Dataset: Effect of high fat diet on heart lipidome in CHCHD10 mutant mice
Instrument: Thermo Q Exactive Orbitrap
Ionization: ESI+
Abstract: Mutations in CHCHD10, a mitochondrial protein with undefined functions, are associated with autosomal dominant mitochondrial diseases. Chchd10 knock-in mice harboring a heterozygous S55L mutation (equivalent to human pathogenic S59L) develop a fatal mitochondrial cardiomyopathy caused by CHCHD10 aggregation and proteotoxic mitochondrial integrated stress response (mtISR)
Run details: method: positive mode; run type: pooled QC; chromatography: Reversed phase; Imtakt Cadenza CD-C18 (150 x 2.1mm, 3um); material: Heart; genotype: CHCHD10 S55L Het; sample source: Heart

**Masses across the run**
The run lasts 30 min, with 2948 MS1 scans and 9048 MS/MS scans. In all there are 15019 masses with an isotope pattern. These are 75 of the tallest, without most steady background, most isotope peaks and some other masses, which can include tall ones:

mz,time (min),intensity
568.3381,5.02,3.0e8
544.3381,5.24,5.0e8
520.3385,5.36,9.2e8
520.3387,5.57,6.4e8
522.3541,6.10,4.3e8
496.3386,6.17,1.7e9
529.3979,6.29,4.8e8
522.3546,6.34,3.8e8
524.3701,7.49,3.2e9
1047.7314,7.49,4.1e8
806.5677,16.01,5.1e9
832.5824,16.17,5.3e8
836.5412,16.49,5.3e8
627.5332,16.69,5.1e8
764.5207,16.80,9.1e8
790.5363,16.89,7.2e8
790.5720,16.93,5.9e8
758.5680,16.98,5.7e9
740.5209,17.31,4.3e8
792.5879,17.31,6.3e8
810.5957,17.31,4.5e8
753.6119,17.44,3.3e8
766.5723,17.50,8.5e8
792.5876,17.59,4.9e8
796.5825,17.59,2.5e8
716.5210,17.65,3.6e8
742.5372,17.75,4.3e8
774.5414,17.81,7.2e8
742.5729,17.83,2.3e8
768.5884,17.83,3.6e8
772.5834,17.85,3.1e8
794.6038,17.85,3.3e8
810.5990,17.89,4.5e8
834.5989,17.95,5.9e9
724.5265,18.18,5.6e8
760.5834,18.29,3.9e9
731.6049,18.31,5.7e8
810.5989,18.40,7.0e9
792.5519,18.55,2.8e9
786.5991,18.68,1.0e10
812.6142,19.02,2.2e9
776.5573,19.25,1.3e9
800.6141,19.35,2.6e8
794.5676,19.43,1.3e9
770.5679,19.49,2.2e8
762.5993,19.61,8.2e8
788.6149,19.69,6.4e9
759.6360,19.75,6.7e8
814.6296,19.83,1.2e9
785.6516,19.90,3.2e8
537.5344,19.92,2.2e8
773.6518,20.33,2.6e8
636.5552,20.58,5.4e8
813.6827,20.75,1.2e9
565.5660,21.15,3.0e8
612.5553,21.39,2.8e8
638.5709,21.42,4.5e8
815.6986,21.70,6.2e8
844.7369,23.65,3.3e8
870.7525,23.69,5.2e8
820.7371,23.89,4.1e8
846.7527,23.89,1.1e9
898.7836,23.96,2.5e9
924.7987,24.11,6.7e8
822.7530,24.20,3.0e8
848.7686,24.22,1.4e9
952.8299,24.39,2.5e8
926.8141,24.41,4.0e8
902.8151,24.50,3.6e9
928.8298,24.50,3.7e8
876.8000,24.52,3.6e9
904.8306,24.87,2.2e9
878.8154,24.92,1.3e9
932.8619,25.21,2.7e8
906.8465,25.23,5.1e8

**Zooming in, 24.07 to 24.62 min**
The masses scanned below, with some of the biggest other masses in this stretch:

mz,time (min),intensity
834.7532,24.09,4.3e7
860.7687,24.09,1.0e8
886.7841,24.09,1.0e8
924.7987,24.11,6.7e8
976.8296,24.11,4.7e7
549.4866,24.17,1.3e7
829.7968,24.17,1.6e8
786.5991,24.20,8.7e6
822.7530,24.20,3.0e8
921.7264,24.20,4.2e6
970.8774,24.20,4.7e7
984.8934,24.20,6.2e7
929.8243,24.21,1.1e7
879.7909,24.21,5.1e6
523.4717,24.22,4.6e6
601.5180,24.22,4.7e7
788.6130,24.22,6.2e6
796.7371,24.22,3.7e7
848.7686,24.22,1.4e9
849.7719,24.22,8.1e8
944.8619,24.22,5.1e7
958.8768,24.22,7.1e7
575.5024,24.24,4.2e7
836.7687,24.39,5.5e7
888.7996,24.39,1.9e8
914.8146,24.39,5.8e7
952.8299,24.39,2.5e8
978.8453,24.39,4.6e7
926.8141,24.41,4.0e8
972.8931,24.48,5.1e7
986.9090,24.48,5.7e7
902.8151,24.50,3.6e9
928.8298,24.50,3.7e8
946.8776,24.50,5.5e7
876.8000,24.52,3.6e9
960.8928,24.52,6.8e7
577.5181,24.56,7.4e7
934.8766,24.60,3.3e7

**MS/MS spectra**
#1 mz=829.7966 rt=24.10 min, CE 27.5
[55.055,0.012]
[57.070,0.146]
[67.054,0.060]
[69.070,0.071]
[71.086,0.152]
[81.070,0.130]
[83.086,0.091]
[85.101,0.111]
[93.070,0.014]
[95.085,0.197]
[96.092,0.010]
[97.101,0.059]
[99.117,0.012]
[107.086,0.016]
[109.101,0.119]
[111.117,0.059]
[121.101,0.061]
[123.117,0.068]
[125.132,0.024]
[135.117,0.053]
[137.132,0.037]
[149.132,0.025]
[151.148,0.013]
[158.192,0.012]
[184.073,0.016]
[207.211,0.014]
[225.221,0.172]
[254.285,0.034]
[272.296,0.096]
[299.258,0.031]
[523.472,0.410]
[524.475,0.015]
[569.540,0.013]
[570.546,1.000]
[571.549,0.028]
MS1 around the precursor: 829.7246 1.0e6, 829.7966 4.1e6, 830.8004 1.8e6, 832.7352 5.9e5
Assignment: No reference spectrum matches. No confident formula. By mass alone: 135.117 C10H15+, 123.117 C9H15+, 121.101 C9H13+, 111.117 C8H15+, 109.101 C8H13+, 97.101 C7H13+, 95.085 C7H11+, 85.101 C6H13+, 83.086 C6H11+, 81.070 C6H9+, 71.086 C5H11+, 69.070 C5H9+, 67.054 C5H7+, 57.070 C4H9+.

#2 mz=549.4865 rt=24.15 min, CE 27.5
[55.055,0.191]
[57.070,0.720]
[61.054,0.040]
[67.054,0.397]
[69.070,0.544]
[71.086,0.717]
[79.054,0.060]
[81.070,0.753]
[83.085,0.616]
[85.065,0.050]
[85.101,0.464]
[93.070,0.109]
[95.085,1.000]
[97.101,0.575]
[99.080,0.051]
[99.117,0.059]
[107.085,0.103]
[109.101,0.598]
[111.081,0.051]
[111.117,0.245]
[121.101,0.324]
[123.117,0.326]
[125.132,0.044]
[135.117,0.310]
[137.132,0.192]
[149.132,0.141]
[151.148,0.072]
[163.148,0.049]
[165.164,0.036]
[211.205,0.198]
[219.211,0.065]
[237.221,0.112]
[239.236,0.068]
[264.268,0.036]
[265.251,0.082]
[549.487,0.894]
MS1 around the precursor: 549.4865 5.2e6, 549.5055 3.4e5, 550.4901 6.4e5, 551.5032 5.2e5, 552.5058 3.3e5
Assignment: Ion formula C35H65O4+; adduct and structure open. (p = 1.00). Likely class: Glycerolipids.
Peak formulas, by exact mass: 549.487 precursor | 239.236 C16H31O+ | 237.221 C16H29O+ | 219.211 C16H27+ | 211.205 C14H27O+ | 163.148 C12H19+ | 151.148 C11H19+ | 149.132 C11H17+ | 137.132 C10H17+ | 135.117 C10H15+ | 125.132 C9H17+ | 123.117 C9H15+ | 121.101 C9H13+ | 111.117 C8H15+ | 111.081 C7H11O+ | 109.101 C8H13+ | 107.085 C8H11+ | 99.117 C7H15+ | 99.080 C6H11O+ | 97.101 C7H13+ | 95.085 C7H11+ | 93.070 C7H9+ | 85.101 C6H13+ | 85.065 C5H9O+ | 83.085 C6H11+ | 81.070 C6H9+ | 79.054 C6H7+ | 71.086 C5H11+ | 69.070 C5H9+ | 67.054 C5H7+ | 57.070 C4H9+ | 55.055 C4H7+

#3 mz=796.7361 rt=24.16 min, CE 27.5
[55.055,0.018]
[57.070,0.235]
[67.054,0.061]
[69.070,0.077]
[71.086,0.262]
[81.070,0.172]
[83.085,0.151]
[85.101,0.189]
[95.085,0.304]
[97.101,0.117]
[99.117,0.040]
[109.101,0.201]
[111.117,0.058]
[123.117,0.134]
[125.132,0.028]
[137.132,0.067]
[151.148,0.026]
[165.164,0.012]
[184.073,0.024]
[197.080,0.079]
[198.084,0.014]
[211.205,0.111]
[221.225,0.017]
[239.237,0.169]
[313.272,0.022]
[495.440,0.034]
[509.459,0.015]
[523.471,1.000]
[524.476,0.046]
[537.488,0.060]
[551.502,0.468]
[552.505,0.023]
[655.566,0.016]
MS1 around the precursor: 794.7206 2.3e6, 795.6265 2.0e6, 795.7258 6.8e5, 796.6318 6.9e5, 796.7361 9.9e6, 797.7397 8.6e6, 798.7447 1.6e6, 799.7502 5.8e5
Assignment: Level 3: TG 46:0 | C49H94O6 | [M+NH4]+. Only the total of carbons and double bonds is known.
Peak formulas, by exact mass: 551.502 C35H67O4+ | 537.488 C34H65O4+ | 523.471 C33H63O4+ | 239.237 C16H31O+ | 211.205 C14H27O+ | 197.080 C10H13O4+ | 137.132 C10H17+ | 123.117 C9H15+ | 111.117 C8H15+ | 109.101 C8H13+ | 99.117 C7H15+ | 97.101 C7H13+ | 95.085 C7H11+ | 85.101 C6H13+ | 83.085 C6H11+ | 81.070 C6H9+ | 71.086 C5H11+ | 69.070 C5H9+ | 67.054 C5H7+ | 57.070 C4H9+

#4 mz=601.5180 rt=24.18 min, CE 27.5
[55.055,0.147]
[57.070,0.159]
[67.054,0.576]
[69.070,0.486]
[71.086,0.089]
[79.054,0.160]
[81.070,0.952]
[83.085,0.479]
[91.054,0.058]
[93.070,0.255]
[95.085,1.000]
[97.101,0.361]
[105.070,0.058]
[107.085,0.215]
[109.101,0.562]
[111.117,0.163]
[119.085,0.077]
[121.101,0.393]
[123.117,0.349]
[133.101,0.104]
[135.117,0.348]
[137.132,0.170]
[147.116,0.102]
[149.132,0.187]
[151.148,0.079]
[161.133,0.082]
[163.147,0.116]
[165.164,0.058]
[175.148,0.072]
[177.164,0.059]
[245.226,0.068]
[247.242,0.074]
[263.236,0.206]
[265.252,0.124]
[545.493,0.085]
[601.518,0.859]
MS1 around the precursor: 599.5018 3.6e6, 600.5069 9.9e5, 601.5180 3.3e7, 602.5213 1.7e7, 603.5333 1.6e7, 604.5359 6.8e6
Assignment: Ion formula C39H69O4+; adduct and structure open. (p = 0.99). Likely class: Glycerolipids.
Peak formulas, by exact mass: 601.518 precursor | 545.493 C36H65O3+ | 265.252 C18H33O+ | 263.236 C18H31O+ | 247.242 C18H31+ | 245.226 C18H29+ | 177.164 C13H21+ | 175.148 C13H19+ | 165.164 C12H21+ | 163.147 C12H19+ | 161.133 C12H17+ | 151.148 C11H19+ | 149.132 C11H17+ | 147.116 C11H15+ | 137.132 C10H17+ | 135.117 C10H15+ | 133.101 C10H13+ | 123.117 C9H15+ | 121.101 C9H13+ | 119.085 C9H11+ | 111.117 C8H15+ | 109.101 C8H13+ | 107.085 C8H11+ | 105.070 C8H9+ | 97.101 C7H13+ | 95.085 C7H11+ | 93.070 C7H9+ | 91.054 C7H7+ | 83.085 C6H11+ | 81.070 C6H9+ | 79.054 C6H7+ | 71.086 C5H11+ | 69.070 C5H9+ | 67.054 C5H7+ | 57.070 C4H9+ | 55.055 C4H7+

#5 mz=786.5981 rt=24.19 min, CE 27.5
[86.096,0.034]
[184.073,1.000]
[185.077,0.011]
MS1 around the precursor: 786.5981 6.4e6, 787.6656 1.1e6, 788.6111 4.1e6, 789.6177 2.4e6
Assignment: Ion formula C44H85NO8P+; adduct and structure open. (p = 1.00) Likely class: Glycerophospholipids.

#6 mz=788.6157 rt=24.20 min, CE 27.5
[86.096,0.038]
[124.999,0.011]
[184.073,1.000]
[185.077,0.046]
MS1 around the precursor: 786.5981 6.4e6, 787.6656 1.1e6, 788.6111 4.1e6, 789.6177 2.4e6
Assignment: Ion C44H87NO8P+, likely [M+H]+ of C44H86NO8P; structure open. (p = 0.99) Likely class: Glycerophospholipids.

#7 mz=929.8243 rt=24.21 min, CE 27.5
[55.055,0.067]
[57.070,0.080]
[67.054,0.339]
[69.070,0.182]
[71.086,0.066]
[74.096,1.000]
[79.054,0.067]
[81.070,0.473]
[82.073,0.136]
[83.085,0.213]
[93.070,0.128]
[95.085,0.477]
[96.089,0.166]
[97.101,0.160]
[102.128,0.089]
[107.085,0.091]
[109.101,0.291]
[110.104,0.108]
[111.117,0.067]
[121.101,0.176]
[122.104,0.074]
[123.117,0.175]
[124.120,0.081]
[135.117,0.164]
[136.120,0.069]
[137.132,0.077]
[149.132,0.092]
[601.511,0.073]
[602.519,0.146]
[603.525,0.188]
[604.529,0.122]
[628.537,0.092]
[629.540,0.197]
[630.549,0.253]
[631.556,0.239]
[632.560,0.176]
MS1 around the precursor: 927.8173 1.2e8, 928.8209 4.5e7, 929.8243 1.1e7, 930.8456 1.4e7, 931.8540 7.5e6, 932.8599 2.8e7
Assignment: Ion formula C58H109N2O6+; adduct and structure open. Another ion of the same compound would help confirm this. (p = 0.95).
Peak formulas, by exact mass: 632.560 C40H74NO4+ | 604.529 C38H70NO4+ | 149.132 C11H17+ | 137.132 C10H17+ | 135.117 C10H15+ | 123.117 C9H15+ | 121.101 C9H13+ | 111.117 C8H15+ | 109.101 C8H13+ | 107.085 C8H11+ | 102.128 C6H16N+ | 97.101 C7H13+ | 95.085 C7H11+ | 93.070 C7H9+ | 83.085 C6H11+ | 81.070 C6H9+ | 79.054 C6H7+ | 74.096 C4H12N+ | 71.086 C5H11+ | 69.070 C5H9+ | 67.054 C5H7+ | 57.070 C4H9+ | 55.055 C4H7+

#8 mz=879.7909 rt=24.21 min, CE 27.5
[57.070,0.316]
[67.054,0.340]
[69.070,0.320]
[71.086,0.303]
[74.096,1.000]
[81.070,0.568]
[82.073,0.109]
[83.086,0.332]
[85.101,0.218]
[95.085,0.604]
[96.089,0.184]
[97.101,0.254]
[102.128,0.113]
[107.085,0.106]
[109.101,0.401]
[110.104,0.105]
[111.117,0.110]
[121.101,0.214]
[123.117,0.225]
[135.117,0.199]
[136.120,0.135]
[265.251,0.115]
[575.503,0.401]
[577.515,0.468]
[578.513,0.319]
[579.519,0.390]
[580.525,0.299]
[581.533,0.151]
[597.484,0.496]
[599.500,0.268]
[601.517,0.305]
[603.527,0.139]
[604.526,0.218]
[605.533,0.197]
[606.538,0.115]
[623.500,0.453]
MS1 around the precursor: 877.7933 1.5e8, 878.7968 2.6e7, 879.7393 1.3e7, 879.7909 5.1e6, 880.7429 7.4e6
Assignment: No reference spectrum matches. No confident formula. By mass alone: 135.117 C10H15+, 123.117 C9H15+, 121.101 C9H13+, 111.117 C8H15+, 109.101 C8H13+, 107.085 C8H11+, 102.128 C6H16N+, 97.101 C7H13+, 95.085 C7H11+, 85.101 C6H13+, 83.086 C6H11+, 81.070 C6H9+, 74.096 C4H12N+, 71.086 C5H11+, 69.070 C5H9+, 67.054 C5H7+, 57.070 C4H9+. The spectrum may be mixed.

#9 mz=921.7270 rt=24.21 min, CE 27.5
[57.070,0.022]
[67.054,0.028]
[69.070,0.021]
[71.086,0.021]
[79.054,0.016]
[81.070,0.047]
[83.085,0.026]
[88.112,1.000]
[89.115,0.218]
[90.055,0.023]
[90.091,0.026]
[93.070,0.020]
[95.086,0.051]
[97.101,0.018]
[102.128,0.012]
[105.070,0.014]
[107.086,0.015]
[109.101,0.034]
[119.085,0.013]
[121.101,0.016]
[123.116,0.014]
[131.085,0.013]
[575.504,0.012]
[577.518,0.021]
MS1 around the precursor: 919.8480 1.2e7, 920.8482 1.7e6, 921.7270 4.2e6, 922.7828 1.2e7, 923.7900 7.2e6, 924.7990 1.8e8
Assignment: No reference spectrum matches. No confident formula. By mass alone: 95.086 C7H11+, 88.112 C5H14N+.

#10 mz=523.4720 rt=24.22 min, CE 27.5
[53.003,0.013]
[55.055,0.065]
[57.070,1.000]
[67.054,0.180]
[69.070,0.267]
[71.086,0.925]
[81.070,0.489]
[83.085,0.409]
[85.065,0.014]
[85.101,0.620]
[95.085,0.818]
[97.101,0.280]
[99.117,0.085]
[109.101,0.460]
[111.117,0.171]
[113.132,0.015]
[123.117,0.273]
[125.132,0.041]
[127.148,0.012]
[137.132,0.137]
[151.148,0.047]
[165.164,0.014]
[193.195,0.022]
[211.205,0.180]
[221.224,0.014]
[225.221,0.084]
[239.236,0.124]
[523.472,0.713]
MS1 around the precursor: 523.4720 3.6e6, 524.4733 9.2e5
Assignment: Appears at about the same time as scan 3, which has this ion among its fragments, so it may be a piece broken off in the ion source. Going by this scan only: Ion formula C33H63O4+; adduct and structure open. (p = 1.00). Likely class: Glycerolipids.
Peak formulas, by exact mass: 523.472 precursor | 239.236 C16H31O+ | 225.221 C15H29O+ | 211.205 C14H27O+ | 151.148 C11H19+ | 137.132 C10H17+ | 125.132 C9H17+ | 123.117 C9H15+ | 111.117 C8H15+ | 109.101 C8H13+ | 99.117 C7H15+ | 97.101 C7H13+ | 95.085 C7H11+ | 85.101 C6H13+ | 83.085 C6H11+ | 81.070 C6H9+ | 71.086 C5H11+ | 69.070 C5H9+ | 67.054 C5H7+ | 57.070 C4H9+ | 55.055 C4H7+

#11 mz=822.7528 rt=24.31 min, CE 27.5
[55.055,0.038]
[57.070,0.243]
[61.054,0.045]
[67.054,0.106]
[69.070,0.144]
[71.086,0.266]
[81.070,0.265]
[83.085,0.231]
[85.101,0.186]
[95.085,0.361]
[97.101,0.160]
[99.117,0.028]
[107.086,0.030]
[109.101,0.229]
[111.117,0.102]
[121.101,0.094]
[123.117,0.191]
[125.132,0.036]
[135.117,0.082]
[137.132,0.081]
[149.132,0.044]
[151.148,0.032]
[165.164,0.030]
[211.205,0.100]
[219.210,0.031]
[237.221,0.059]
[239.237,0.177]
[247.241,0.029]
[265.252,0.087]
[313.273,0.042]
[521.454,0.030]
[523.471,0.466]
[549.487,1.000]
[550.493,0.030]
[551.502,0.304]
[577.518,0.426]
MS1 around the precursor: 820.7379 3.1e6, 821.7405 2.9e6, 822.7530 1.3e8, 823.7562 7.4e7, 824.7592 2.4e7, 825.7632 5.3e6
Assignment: triacylglycerol; TG 48:1; C51H96O6; [M+NH4]+.
Peak formulas, by exact mass: 577.518 C37H69O4+ | 551.502 C35H67O4+ | 549.487 C35H65O4+ | 523.471 C33H63O4+ | 313.273 C19H37O3+ | 265.252 C18H33O+ | 239.237 C16H31O+ | 237.221 C16H29O+ | 211.205 C14H27O+ | 149.132 C11H17+ | 137.132 C10H17+ | 135.117 C10H15+ | 123.117 C9H15+ | 121.101 C9H13+ | 111.117 C8H15+ | 109.101 C8H13+ | 97.101 C7H13+ | 95.085 C7H11+ | 85.101 C6H13+ | 83.085 C6H11+ | 81.070 C6H9+ | 71.086 C5H11+ | 69.070 C5H9+ | 67.054 C5H7+ | 57.070 C4H9+

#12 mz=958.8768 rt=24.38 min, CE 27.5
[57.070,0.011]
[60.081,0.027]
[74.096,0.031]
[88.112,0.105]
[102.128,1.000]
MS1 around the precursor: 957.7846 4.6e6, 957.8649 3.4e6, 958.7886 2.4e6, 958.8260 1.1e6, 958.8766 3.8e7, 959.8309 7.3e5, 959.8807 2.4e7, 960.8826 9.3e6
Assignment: Best ion formula, uncertain: C61H116NO6+. The call may need more than this one scan. (p = 0.74)

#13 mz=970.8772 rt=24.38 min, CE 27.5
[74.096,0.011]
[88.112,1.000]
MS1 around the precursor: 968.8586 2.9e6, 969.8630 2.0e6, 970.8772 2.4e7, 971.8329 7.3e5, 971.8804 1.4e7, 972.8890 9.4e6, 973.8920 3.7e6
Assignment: Best ion formula, uncertain: C62H116NO6+. (p = 0.89) Likely class: Glycerolipids.

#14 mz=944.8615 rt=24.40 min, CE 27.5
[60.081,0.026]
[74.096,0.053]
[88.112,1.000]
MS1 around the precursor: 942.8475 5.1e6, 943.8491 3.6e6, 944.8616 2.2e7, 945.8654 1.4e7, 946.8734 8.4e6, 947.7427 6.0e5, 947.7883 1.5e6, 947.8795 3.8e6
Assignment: Best ion formula, uncertain: C60H114NO6+. (p = 0.76)

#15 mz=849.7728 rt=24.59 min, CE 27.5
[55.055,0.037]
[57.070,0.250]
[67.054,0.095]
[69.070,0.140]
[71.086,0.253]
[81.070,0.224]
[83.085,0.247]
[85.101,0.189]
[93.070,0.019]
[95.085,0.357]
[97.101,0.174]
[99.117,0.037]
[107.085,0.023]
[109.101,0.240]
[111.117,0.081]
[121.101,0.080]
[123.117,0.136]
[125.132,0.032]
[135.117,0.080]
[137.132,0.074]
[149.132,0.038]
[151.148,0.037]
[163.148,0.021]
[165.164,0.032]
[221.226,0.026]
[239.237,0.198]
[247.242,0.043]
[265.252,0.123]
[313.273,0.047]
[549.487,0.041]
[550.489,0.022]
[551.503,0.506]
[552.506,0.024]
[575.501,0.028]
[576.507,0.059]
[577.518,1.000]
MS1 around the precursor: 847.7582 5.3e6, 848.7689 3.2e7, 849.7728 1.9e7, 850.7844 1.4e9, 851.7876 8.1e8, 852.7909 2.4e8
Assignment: Best ion formula, uncertain: C53H102NO6+.

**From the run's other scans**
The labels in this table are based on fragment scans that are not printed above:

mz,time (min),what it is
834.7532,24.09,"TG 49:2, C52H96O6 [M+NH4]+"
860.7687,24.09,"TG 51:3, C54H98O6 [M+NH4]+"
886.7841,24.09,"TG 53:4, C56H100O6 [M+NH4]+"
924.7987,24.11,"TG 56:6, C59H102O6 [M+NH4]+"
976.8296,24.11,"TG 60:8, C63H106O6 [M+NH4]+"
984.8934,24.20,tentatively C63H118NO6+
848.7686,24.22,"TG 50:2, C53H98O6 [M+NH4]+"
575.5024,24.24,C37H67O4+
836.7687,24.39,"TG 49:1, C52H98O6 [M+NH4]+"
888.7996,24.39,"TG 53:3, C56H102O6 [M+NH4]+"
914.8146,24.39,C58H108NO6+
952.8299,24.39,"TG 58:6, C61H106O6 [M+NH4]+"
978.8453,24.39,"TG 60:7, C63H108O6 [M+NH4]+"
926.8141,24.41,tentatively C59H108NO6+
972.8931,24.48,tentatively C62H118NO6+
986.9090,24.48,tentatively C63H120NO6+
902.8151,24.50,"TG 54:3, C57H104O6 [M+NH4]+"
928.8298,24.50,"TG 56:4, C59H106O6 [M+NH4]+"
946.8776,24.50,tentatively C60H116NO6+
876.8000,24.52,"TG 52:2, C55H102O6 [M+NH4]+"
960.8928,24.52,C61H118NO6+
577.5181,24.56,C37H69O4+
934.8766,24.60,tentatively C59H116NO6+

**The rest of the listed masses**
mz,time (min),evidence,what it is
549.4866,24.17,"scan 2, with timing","C35H65O4+, probably an in-source fragment of the molecule that gives 822.7530 (TG 48:1)"
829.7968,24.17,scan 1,unknown
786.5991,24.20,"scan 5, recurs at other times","C44H85NO8P+ (perhaps background, or a peak's tail)"
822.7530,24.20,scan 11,"TG 48:1, C51H96O6 [M+NH4]+"
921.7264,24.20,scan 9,unknown
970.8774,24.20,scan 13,tentatively C62H116NO6+
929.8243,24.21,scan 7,probably C58H109N2O6+
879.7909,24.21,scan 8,unknown
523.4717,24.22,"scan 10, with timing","C33H63O4+, probably an in-source fragment of the molecule that gives 822.7530 (TG 48:1)"
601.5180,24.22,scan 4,C39H69O4+
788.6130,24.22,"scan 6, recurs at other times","probably C44H86NO8P [M+H]+ (perhaps background, or a peak's tail)"
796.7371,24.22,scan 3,"TG 46:0, C49H94O6 [M+NH4]+"
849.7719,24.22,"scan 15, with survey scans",probably an isotope peak of 848.7686
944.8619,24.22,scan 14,tentatively C60H114NO6+
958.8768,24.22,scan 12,tentatively C61H116NO6+

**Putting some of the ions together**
- At 24.20 min, 3 masses probably come from one molecule, TG 48:1 (C51H96O6): 822.7530 [M+NH4]+, 523.4717 fragment and 549.4866 fragment.